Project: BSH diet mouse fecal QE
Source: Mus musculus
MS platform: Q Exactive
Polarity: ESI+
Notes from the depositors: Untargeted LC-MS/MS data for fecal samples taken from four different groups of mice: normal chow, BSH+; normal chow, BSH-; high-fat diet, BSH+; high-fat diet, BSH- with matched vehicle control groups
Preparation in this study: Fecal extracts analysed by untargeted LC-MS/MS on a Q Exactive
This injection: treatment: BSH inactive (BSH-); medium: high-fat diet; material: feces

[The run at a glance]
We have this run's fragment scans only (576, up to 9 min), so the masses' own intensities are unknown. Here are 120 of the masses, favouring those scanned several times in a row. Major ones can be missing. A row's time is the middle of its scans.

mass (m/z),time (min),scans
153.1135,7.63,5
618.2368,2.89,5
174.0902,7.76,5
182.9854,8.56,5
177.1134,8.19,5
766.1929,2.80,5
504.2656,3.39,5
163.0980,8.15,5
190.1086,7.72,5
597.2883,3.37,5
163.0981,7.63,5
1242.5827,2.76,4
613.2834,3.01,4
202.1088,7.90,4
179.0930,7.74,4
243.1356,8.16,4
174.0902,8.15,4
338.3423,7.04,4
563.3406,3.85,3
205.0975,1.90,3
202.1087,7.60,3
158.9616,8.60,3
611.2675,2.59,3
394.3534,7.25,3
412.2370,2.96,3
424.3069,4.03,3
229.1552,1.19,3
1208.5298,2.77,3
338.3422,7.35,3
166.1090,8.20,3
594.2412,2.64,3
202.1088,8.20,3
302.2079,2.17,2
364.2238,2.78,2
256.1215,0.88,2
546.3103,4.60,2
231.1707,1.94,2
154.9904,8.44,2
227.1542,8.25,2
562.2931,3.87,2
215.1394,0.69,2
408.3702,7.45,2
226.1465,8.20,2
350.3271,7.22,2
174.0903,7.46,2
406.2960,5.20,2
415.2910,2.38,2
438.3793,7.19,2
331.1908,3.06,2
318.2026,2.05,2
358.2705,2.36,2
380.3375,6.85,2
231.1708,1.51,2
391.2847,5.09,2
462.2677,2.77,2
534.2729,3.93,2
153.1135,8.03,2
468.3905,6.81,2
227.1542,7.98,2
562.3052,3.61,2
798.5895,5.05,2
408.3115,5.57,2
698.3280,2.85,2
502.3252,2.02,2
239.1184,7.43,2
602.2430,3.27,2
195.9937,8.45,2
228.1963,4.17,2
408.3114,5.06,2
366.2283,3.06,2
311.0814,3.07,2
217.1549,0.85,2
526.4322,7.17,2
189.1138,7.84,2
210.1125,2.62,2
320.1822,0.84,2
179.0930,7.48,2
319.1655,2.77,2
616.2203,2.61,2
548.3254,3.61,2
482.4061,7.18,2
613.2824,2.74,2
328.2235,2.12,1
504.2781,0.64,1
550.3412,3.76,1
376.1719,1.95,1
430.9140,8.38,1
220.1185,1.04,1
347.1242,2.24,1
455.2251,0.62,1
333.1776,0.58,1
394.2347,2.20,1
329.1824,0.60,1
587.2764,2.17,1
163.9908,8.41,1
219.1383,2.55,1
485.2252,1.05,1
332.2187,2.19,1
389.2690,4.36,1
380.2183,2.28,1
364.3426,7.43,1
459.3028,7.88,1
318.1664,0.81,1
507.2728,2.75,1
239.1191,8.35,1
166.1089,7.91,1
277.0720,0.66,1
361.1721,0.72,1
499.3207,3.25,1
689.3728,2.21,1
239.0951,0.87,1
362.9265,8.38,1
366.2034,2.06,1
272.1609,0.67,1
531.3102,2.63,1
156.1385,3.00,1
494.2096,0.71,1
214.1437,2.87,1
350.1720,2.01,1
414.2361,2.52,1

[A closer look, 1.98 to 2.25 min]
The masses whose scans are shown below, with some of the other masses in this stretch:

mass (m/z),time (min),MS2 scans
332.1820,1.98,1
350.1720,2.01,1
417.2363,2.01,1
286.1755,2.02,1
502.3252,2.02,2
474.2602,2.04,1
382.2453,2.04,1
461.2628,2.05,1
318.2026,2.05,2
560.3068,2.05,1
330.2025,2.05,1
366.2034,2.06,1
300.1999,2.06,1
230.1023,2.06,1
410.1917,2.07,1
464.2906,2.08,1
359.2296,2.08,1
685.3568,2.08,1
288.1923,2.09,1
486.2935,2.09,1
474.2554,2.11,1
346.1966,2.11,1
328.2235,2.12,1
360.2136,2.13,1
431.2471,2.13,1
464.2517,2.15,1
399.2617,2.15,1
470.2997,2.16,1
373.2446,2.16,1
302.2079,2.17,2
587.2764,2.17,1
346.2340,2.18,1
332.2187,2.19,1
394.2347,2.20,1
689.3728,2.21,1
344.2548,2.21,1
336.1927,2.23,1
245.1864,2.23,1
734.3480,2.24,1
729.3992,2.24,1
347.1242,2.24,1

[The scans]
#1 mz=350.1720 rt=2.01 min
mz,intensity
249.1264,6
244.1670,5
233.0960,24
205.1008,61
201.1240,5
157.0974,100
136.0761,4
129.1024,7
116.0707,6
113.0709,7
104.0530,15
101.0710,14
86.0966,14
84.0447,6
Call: By mass alone: 157.0974 C7H13N2O2+, 129.1024 C6H13N2O+, 116.0707 C5H10NO2+, 113.0709 C5H9N2O+, 101.0710 C4H9N2O+, 86.0966 C5H12N+, 84.0447 C4H6NO+. Formula candidates: C17H24N3O5+, score 0.39. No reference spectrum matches.

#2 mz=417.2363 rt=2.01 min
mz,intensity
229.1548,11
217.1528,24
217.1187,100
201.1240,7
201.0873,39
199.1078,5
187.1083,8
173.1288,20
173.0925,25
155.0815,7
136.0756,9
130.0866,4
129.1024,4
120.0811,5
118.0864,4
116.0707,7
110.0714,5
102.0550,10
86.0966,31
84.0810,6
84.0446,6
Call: Tentative composition C18H33N4O7+. A better scan would help confirm this. Confidence 0.70.
Peak formulas, by exact mass:
m/z 84.0446 C4H6NO+
m/z 84.0810 C5H10N+
m/z 86.0966 C5H12N+
m/z 102.0550 C4H8NO2+
m/z 110.0714 C5H8N3+
m/z 116.0707 C5H10NO2+
m/z 118.0864 C5H12NO2+
m/z 120.0811 C8H10N+
m/z 129.1024 C6H13N2O+
m/z 130.0866 C6H12NO2+
m/z 136.0756 C8H10NO+
m/z 155.0815 C7H11N2O2+
m/z 173.0925 C7H13N2O3+
m/z 173.1288 C8H17N2O2+
m/z 187.1083 C8H15N2O3+
m/z 199.1078 C9H15N2O3+
m/z 201.0873 C8H13N2O4+
m/z 201.1240 C9H17N2O3+
m/z 217.1187 C9H17N2O4+
m/z 229.1548 C11H21N2O3+

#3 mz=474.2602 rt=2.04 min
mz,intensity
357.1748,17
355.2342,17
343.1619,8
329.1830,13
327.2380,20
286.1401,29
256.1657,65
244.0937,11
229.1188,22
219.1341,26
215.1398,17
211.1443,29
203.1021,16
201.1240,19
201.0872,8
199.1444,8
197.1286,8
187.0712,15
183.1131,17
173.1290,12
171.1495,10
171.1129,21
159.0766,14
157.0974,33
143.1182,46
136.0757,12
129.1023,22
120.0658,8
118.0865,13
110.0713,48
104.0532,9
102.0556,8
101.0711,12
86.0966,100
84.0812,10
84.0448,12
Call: Tentative composition C25H36N3O6+. Confidence 0.54.
Peak formulas, by exact mass:
m/z 84.0448 C4H6NO+
m/z 84.0812 C5H10N+
m/z 86.0966 C5H12N+
m/z 101.0711 C4H9N2O+
m/z 102.0556 C4H8NO2+
m/z 110.0713 C5H8N3+
m/z 118.0865 C5H12NO2+
m/z 120.0658 C4H10NO3+
m/z 129.1023 C6H13N2O+
m/z 136.0757 C8H10NO+
m/z 143.1182 C7H15N2O+
m/z 157.0974 C7H13N2O2+
m/z 159.0766 C6H11N2O3+
m/z 171.1129 C8H15N2O2+
m/z 171.1495 C9H19N2O+
m/z 173.1290 C8H17N2O2+
m/z 183.1131 C9H15N2O2+
m/z 187.0712 C7H11N2O4+
m/z 197.1286 C10H17N2O2+
m/z 199.1444 C10H19N2O2+
m/z 201.0872 C8H13N2O4+
m/z 201.1240 C9H17N2O3+
m/z 203.1021 C8H15N2O4+
m/z 211.1443 C11H19N2O2+
m/z 215.1398 C10H19N2O3+
m/z 219.1341 C9H19N2O4+
m/z 229.1188 C10H17N2O4+
m/z 244.0937 C9H14N3O5+
m/z 256.1657 C12H22N3O3+
m/z 286.1401 C12H20N3O5+
m/z 329.1830 C16H27NO6+•

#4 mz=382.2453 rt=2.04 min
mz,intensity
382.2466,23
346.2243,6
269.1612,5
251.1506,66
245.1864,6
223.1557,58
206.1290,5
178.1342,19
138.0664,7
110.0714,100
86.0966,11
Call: Ion C18H32N5O4+, likely [M+H]+ of C18H31N5O4; structure open. Confidence 0.97. Likely class: Polypeptides.
Peak formulas, by exact mass:
m/z 86.0966 C5H12N+
m/z 110.0714 C5H8N3+
m/z 138.0664 C6H8N3O+
m/z 178.1342 C10H16N3+
m/z 206.1290 C11H16N3O+
m/z 223.1557 C11H19N4O+
m/z 245.1864 C12H25N2O3+
m/z 251.1506 C12H19N4O2+
m/z 269.1612 C12H21N4O3+
m/z 346.2243 C18H28N5O2+ loss of 2 H2O
m/z 382.2466 C18H32N5O4+ (precursor)
Possible structures for C18H31N5O4 [M+H]+ (probability):
CC(C)CC(N)C(=O)NC(Cc1cnc[nH]1)C(=O)NC(CC(C)C)C(=O)O 15%
CCC(C)C(NC(=O)C(Cc1cnc[nH]1)NC(=O)C(N)CC(C)C)C(=O)O 9%
CCC(C)C(N)C(=O)NC(Cc1cnc[nH]1)C(=O)NC(CC(C)C)C(=O)O 5%
CCC(C)C(N)C(=O)NC(Cc1cnc[nH]1)C(=O)NC(C(=O)O)C(C)CC 4%
other 67%

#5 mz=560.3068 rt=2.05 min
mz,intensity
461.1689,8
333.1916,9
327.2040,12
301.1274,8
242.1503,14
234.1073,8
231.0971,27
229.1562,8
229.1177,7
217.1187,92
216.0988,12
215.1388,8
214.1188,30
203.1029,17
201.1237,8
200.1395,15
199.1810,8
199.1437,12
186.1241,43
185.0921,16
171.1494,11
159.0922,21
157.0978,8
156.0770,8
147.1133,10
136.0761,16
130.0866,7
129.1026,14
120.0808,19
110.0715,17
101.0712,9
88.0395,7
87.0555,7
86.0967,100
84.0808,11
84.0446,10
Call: By mass alone: 171.1494 C9H19N2O+, 159.0922 C10H11N2+, 157.0978 C7H13N2O2+, 156.0770 C6H10N3O2+, 147.1133 C6H15N2O2+, 136.0761 C8H10NO+, 130.0866 C6H12NO2+, 129.1026 C6H13N2O+, 120.0808 C8H10N+, 110.0715 C5H8N3+, 101.0712 C4H9N2O+, 88.0395 C3H6NO2+, 87.0555 C3H7N2O+, 86.0967 C5H12N+, 84.0808 C5H10N+, 84.0446 C4H6NO+. Often a marker: 159.0922 (tryptophan immonium), 136.0761 (tyrosine immonium), 120.0808 (phenylalanine immonium); isomers are possible. No formula scored well. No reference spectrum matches.

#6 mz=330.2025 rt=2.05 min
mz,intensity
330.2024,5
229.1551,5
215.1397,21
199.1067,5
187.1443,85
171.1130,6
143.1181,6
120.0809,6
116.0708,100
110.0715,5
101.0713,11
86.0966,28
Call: Ion C15H28N3O5+, likely [M+H]+ of C15H27N3O5; structure open. Confidence 0.96. Likely class: Carboxylic acids and derivatives.
Peak formulas, by exact mass:
m/z 86.0966 C5H12N+
m/z 101.0713 C4H9N2O+
m/z 110.0715 C5H8N3+
m/z 116.0708 C5H10NO2+
m/z 120.0809 C8H10N+
m/z 143.1181 C7H15N2O+
m/z 171.1130 C8H15N2O2+
m/z 187.1443 C9H19N2O2+
m/z 215.1397 C10H19N2O3+
m/z 229.1551 C11H21N2O3+
m/z 330.2024 C15H28N3O5+ (precursor)
Possible structures for C15H27N3O5 [M+H]+ (probability):
Thr-Ile-Pro, CCC(C)C(NC(=O)C(N)C(C)O)C(=O)N1CCCC1C(=O)O 17%
Thr-Leu-Pro, CC(C)CC(NC(=O)C(N)C(C)O)C(=O)N1CCCC1C(=O)O 9%
other 74%

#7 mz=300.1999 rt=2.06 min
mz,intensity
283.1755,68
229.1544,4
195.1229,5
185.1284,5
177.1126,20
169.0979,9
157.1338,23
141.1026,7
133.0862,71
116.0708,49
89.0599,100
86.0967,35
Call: By mass alone: 157.1338 C8H17N2O+, 116.0708 C5H10NO2+, 89.0599 C4H9O2+, 86.0967 C5H12N+. Often a marker: 89.0599 (polyethylene glycol unit), 86.0967 (leucine or isoleucine immonium); isomers are possible. No formula scored well. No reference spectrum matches.

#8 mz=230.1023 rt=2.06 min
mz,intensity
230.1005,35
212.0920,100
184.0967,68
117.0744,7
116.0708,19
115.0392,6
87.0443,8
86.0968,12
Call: Likely 1-(4-carboxybutanoyl)pyrrolidine-2-carboxylic acid, O=C(O)CCCC(=O)N1CCCC1C(=O)O (C10H15NO5, [M+H]+). Confidence 0.72. Likely class: Carboxylic acids and derivatives.
Peak formulas, by exact mass:
m/z 86.0968 C5H12N+
m/z 87.0443 C4H7O2+ from *CCCC(=O)O
m/z 115.0392 C5H7O3+ from *C(=O)CCCC(=O)O
m/z 116.0708 C5H10NO2+ from *N1CCCC1C(=O)O
m/z 184.0967 C9H14NO3+ loss of CH2O2
m/z 212.0920 C10H14NO4+ loss of H2O
m/z 230.1005 C10H16NO5+ (precursor)
Possible structures for C10H15NO5 [M+H]+ (probability):
1-(4-carboxybutanoyl)pyrrolidine-2-carboxylic acid, O=C(O)CCCC(=O)N1CCCC1C(=O)O 72%
1-[(3R)-3-carboxybutanoyl]pyrrolidine-2-carboxylic acid, CC(CC(=O)N1CCCC1C(=O)O)C(=O)O 3%
other 25%

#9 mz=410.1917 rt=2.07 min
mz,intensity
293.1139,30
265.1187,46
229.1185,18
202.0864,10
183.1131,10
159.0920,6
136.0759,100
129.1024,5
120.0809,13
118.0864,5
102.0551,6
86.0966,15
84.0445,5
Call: Ion C19H28N3O7+, likely [M+H]+ of C19H27N3O7; structure open. Confidence 0.95.
Peak formulas, by exact mass:
m/z 84.0445 C4H6NO+
m/z 86.0966 C5H12N+
m/z 102.0551 C4H8NO2+
m/z 118.0864 C5H12NO2+
m/z 120.0809 C8H10N+
m/z 129.1024 C6H13N2O+
m/z 136.0759 C8H10NO+
m/z 159.0920 C10H11N2+
m/z 183.1131 C9H15N2O2+
m/z 202.0864 C12H12NO2+
m/z 229.1185 C10H17N2O4+
m/z 265.1187 C13H17N2O4+
m/z 293.1139 C14H17N2O5+
Possible structures for C19H27N3O7 [M+H]+ (probability):
Tyr-Glu-Val, CC(C)C(NC(=O)C(CCC(=O)O)NC(=O)C(N)Cc1ccc(O)cc1)C(=O)O 14%
Glu-Tyr-Val, CC(C)C(NC(=O)C(Cc1ccc(O)cc1)NC(=O)C(N)CCC(=O)O)C(=O)O 5%
other 81%

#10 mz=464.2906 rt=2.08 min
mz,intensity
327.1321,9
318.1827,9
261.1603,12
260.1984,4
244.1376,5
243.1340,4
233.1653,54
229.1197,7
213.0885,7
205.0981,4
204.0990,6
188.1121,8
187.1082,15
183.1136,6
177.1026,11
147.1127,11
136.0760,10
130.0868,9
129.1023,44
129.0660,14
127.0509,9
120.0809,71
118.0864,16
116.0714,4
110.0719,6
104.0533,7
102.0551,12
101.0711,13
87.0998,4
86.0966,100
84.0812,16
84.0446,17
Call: By mass alone: 147.1127 C6H15N2O2+, 136.0760 C8H10NO+, 130.0868 C6H12NO2+, 129.1023 C6H13N2O+, 129.0660 C5H9N2O2+, 127.0509 C5H7N2O2+, 120.0809 C8H10N+, 118.0864 C5H12NO2+, 102.0551 C4H8NO2+, 101.0711 C4H9N2O+, 86.0966 C5H12N+, 84.0812 C5H10N+, 84.0446 C4H6NO+. Often a marker: 120.0809 (phenylalanine immonium), 86.0966 (leucine or isoleucine immonium), 84.0812 (lysine or pipecolate immonium); isomers are possible. Formula candidates: C28H38N3O3+, score 0.24. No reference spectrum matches.

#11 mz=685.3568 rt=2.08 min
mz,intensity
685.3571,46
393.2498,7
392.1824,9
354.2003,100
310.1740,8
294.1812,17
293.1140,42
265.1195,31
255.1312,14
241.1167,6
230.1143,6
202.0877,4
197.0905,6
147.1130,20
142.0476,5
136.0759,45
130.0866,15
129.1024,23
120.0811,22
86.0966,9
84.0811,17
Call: Ion C34H49N6O9+, likely [M+H]+ of C34H48N6O9; structure open. Confidence 0.73.
Peak formulas, by exact mass:
m/z 84.0811 C5H10N+
m/z 86.0966 C5H12N+
m/z 120.0811 C8H10N+
m/z 129.1024 C6H13N2O+
m/z 130.0866 C6H12NO2+
m/z 136.0759 C8H10NO+
m/z 147.1130 C6H15N2O2+
m/z 230.1143 C9H16N3O4+
m/z 255.1312 C7H19N4O6+
m/z 294.1812 C15H24N3O3+
m/z 392.1824 C19H26N3O6+
m/z 685.3571 C34H49N6O9+ (precursor)
Possible structures for C34H48N6O9 [M+H]+ (probability):
CC(C)C(NC(=O)C(N)Cc1ccc(O)cc1)C(=O)NC(CCC(=O)O)C(=O)NC(Cc1ccccc1)C(=O)NC(CCCCN)C(=O)O 7%
CC(C)C(NC(=O)C(Cc1ccccc1)NC(=O)C(CCC(=O)O)NC(=O)C(N)Cc1ccc(O)cc1)C(=O)NC(CCCCN)C(=O)O (in silico) 5%
NCCCCC(NC(=O)C(Cc1ccccc1)NC(=O)C(Cc1ccc(O)cc1)NC(=O)C(N)CCCCNC(=O)CCC(=O)O)C(=O)O (in silico) 4%
other 84%

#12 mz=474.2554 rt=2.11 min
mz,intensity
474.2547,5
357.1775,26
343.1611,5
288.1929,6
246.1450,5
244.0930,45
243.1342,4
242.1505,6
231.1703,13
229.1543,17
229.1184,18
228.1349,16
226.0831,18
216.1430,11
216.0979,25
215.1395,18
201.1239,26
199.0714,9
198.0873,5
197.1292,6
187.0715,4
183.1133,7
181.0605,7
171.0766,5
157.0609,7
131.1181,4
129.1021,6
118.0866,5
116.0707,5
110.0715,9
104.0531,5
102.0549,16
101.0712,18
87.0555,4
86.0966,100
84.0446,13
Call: Tentative composition C20H36N5O8+. Confidence 0.69.
Peak formulas, by exact mass:
m/z 84.0446 C4H6NO+
m/z 86.0966 C5H12N+
m/z 87.0555 C3H7N2O+
m/z 101.0712 C4H9N2O+
m/z 102.0549 C4H8NO2+
m/z 110.0715 C5H8N3+
m/z 116.0707 C5H10NO2+
m/z 118.0866 C5H12NO2+
m/z 129.1021 C6H13N2O+
m/z 131.1181 C6H15N2O+
m/z 157.0609 C6H9N2O3+
m/z 171.0766 C7H11N2O3+
m/z 181.0605 C8H9N2O3+
m/z 183.1133 C9H15N2O2+
m/z 187.0715 C7H11N2O4+
m/z 197.1292 C10H17N2O2+
m/z 198.0873 C8H12N3O3+
m/z 199.0714 C8H11N2O4+
m/z 201.1239 C9H17N2O3+
m/z 215.1395 C10H19N2O3+
m/z 216.0979 C8H14N3O4+
m/z 226.0831 C9H12N3O4+
m/z 228.1349 C10H18N3O3+
m/z 229.1184 C10H17N2O4+
m/z 229.1543 C11H21N2O3+
m/z 231.1703 C11H23N2O3+
m/z 242.1505 C11H20N3O3+
m/z 243.1342 C11H19N2O4+
m/z 244.0930 C9H14N3O5+
m/z 246.1450 C10H20N3O4+
m/z 288.1929 C13H26N3O4+
m/z 343.1611 C14H23N4O6+
m/z 357.1775 C15H25N4O6+
m/z 474.2547 C20H36N5O8+ (precursor)
Possible structures for C20H35N5O8 [M+H]+ (probability):
CC(C)CC(NC(=O)C(CCC(=O)O)NC(=O)C(N)CC(N)=O)C(=O)NC(C(=O)O)C(C)C (in silico) 7%
CCC(C)C(NC(=O)C(CCC(=O)O)NC(=O)C(N)CC(N)=O)C(=O)NC(C(=O)O)C(C)C (in silico) 3%
other 90%

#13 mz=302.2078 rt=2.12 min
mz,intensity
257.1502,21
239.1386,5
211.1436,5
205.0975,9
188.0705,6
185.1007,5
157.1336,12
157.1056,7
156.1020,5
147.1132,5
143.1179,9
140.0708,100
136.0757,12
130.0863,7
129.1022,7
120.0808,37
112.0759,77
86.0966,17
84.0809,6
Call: Tentative composition C14H28N3O4+. A better scan would help confirm this. Confidence 0.75.
Peak formulas, by exact mass:
m/z 84.0809 C5H10N+
m/z 86.0966 C5H12N+
m/z 112.0759 C6H10NO+
m/z 120.0808 C8H10N+
m/z 129.1022 C6H13N2O+
m/z 130.0863 C6H12NO2+
m/z 136.0757 C8H10NO+
m/z 140.0708 C7H10NO2+
m/z 143.1179 C7H15N2O+
m/z 147.1132 C6H15N2O2+
m/z 156.1020 C8H14NO2+
m/z 157.1336 C8H17N2O+
m/z 211.1436 C11H19N2O2+ loss of C3H9NO2
m/z 239.1386 C12H19N2O3+
m/z 257.1502 C12H21N2O4+ loss of C2H7N
Possible structures for C14H27N3O4 [M+H]+ (probability):
CC(C)CC(N)C(=O)NCC(=O)NC(CC(C)C)C(=O)O 5%
Gly-Leu-Leu, CC(C)CC(NC(=O)C(CC(C)C)NC(=O)CN)C(=O)O 4%
Gly-Leu-Ile, CCC(C)C(NC(=O)C(CC(C)C)NC(=O)CN)C(=O)O 4%
Gly-Ile-Leu, CCC(C)C(NC(=O)CN)C(=O)NC(CC(C)C)C(=O)O 3%
other 84%

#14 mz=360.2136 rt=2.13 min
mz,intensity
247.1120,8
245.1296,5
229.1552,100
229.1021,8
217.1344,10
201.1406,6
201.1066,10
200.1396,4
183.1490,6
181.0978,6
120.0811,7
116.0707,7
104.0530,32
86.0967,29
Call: Ion C16H30N3O6+, likely [M+H]+ of C16H29N3O6; structure open. A better scan would help confirm this. Confidence 0.90.
Peak formulas, by exact mass:
m/z 86.0967 C5H12N+
m/z 116.0707 C5H10NO2+
m/z 120.0811 C8H10N+
m/z 181.0978 C9H13N2O2+
m/z 183.1490 C10H19N2O+
m/z 200.1396 C9H18N3O2+
m/z 217.1344 C13H17N2O+
m/z 229.1552 C11H21N2O3+
m/z 245.1296 C14H17N2O2+

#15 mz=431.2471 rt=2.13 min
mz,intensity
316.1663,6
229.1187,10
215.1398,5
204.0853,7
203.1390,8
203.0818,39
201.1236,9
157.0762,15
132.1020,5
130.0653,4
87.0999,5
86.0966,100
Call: By mass alone: 157.0762 C10H9N2+, 86.0966 C5H12N+. Often a marker: 86.0966 (leucine or isoleucine immonium); isomers are possible. No formula scored well. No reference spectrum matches.

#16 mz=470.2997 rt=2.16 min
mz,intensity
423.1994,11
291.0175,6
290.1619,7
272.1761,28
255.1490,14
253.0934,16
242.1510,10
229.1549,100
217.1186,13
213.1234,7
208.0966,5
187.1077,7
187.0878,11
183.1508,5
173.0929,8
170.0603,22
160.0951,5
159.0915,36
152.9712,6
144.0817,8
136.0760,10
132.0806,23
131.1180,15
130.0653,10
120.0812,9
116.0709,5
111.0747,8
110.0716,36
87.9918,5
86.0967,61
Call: Tentative composition C22H40N5O6+. A better scan would help confirm this. Confidence 0.68.
Peak formulas, by exact mass:
m/z 86.0967 C5H12N+
m/z 110.0716 C5H8N3+
m/z 116.0709 C5H10NO2+
m/z 120.0812 C8H10N+
m/z 130.0653 C9H8N+
m/z 131.1180 C6H15N2O+
m/z 132.0806 C9H10N+
m/z 136.0760 C8H10NO+
m/z 144.0817 C10H10N+
m/z 159.0915 C10H11N2+
m/z 170.0603 C11H8NO+
m/z 173.0929 C7H13N2O3+
m/z 187.0878 C11H11N2O+
m/z 187.1077 C8H15N2O3+
m/z 208.0966 C11H14NO3+
m/z 213.1234 C10H17N2O3+
m/z 217.1186 C9H17N2O4+
m/z 229.1549 C11H21N2O3+
m/z 242.1510 C11H20N3O3+
m/z 253.0934 C10H13N4O4+
m/z 255.1490 C16H19N2O+

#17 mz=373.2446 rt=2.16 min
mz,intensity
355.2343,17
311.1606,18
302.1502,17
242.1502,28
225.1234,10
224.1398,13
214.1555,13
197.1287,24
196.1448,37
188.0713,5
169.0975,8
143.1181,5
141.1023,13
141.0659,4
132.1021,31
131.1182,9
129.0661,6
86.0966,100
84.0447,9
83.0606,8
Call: Tentatively Gln-Leu-Ile, CCC(C)C(NC(=O)C(CC(C)C)NC(=O)C(N)CCC(N)=O)C(=O)O or a related isomer (C17H32N4O5, [M+H]+). Confidence 0.51.
Peak formulas, by exact mass:
m/z 83.0606 C4H7N2+
m/z 84.0447 C4H6NO+
m/z 86.0966 C5H12N+
m/z 129.0661 C5H9N2O2+
m/z 131.1182 C6H15N2O+
m/z 132.1021 C6H14NO2+
m/z 141.0659 C6H9N2O2+
m/z 141.1023 C7H13N2O+
m/z 143.1181 C7H15N2O+
m/z 169.0975 C8H13N2O2+
m/z 188.0713 C11H10NO2+
m/z 196.1448 C10H18N3O+
m/z 197.1287 C10H17N2O2+
m/z 214.1555 C10H20N3O2+
m/z 224.1398 C11H18N3O2+
m/z 225.1234 C11H17N2O3+
m/z 242.1502 C11H20N3O3+
m/z 355.2343 C17H31N4O4+ loss of H2O

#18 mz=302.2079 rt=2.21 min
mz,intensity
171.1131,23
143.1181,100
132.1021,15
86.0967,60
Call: Ion C14H28N3O4+, likely [M+H]+ of C14H27N3O4; structure open. Confidence 0.98.
Peak formulas, by exact mass:
m/z 86.0967 C5H12N+
m/z 132.1021 C6H14NO2+
m/z 143.1181 C7H15N2O+
m/z 171.1131 C8H15N2O2+
Possible structures for C14H27N3O4 [M+H]+ (probability):
Gly-Ile-Ile, CCC(C)C(NC(=O)C(NC(=O)CN)C(C)CC)C(=O)O 17%
Gly-Leu-Ile, CCC(C)C(NC(=O)C(CC(C)C)NC(=O)CN)C(=O)O 5%
Gly-Ile-Leu, CCC(C)C(NC(=O)CN)C(=O)NC(CC(C)C)C(=O)O 4%
other 74%

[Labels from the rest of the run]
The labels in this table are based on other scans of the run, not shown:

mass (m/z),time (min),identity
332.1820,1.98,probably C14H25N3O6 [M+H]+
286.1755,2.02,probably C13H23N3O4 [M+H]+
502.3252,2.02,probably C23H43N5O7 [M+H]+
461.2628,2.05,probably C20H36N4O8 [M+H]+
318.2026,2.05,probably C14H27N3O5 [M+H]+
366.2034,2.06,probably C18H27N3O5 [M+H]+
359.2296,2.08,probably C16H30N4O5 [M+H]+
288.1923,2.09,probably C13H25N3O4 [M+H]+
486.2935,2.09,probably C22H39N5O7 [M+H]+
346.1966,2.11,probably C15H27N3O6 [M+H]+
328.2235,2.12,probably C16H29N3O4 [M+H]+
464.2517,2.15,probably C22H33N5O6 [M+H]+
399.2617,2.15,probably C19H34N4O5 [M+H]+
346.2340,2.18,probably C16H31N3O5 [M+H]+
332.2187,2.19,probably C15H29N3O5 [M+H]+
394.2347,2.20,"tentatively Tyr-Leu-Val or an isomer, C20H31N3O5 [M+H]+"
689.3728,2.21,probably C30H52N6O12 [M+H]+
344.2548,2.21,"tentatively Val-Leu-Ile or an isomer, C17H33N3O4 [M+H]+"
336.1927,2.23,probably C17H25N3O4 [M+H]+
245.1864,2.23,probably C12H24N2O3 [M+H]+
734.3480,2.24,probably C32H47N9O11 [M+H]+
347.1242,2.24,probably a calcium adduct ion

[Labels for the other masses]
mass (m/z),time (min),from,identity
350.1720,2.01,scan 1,unlabelled
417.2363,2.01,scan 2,tentatively C18H33N4O7+
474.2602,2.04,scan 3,tentatively C25H36N3O6+
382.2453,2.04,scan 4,probably C18H31N5O4 [M+H]+
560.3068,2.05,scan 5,unlabelled
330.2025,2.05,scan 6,probably C15H27N3O5 [M+H]+
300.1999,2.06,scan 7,unlabelled
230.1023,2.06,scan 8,"likely 1-(4-carboxybutanoyl)pyrrolidine-2-carboxylic acid, C10H15NO5 [M+H]+"
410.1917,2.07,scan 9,probably C19H27N3O7 [M+H]+
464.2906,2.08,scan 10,unlabelled
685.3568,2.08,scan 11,probably C34H48N6O9 [M+H]+
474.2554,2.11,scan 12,tentatively C20H36N5O8+
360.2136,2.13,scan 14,probably C16H29N3O6 [M+H]+
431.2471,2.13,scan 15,unlabelled
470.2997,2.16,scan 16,tentatively C22H40N5O6+
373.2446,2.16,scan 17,"tentatively Gln-Leu-Ile or an isomer, C17H32N4O5 [M+H]+"
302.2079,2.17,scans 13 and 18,probably C14H27N3O4 [M+H]+
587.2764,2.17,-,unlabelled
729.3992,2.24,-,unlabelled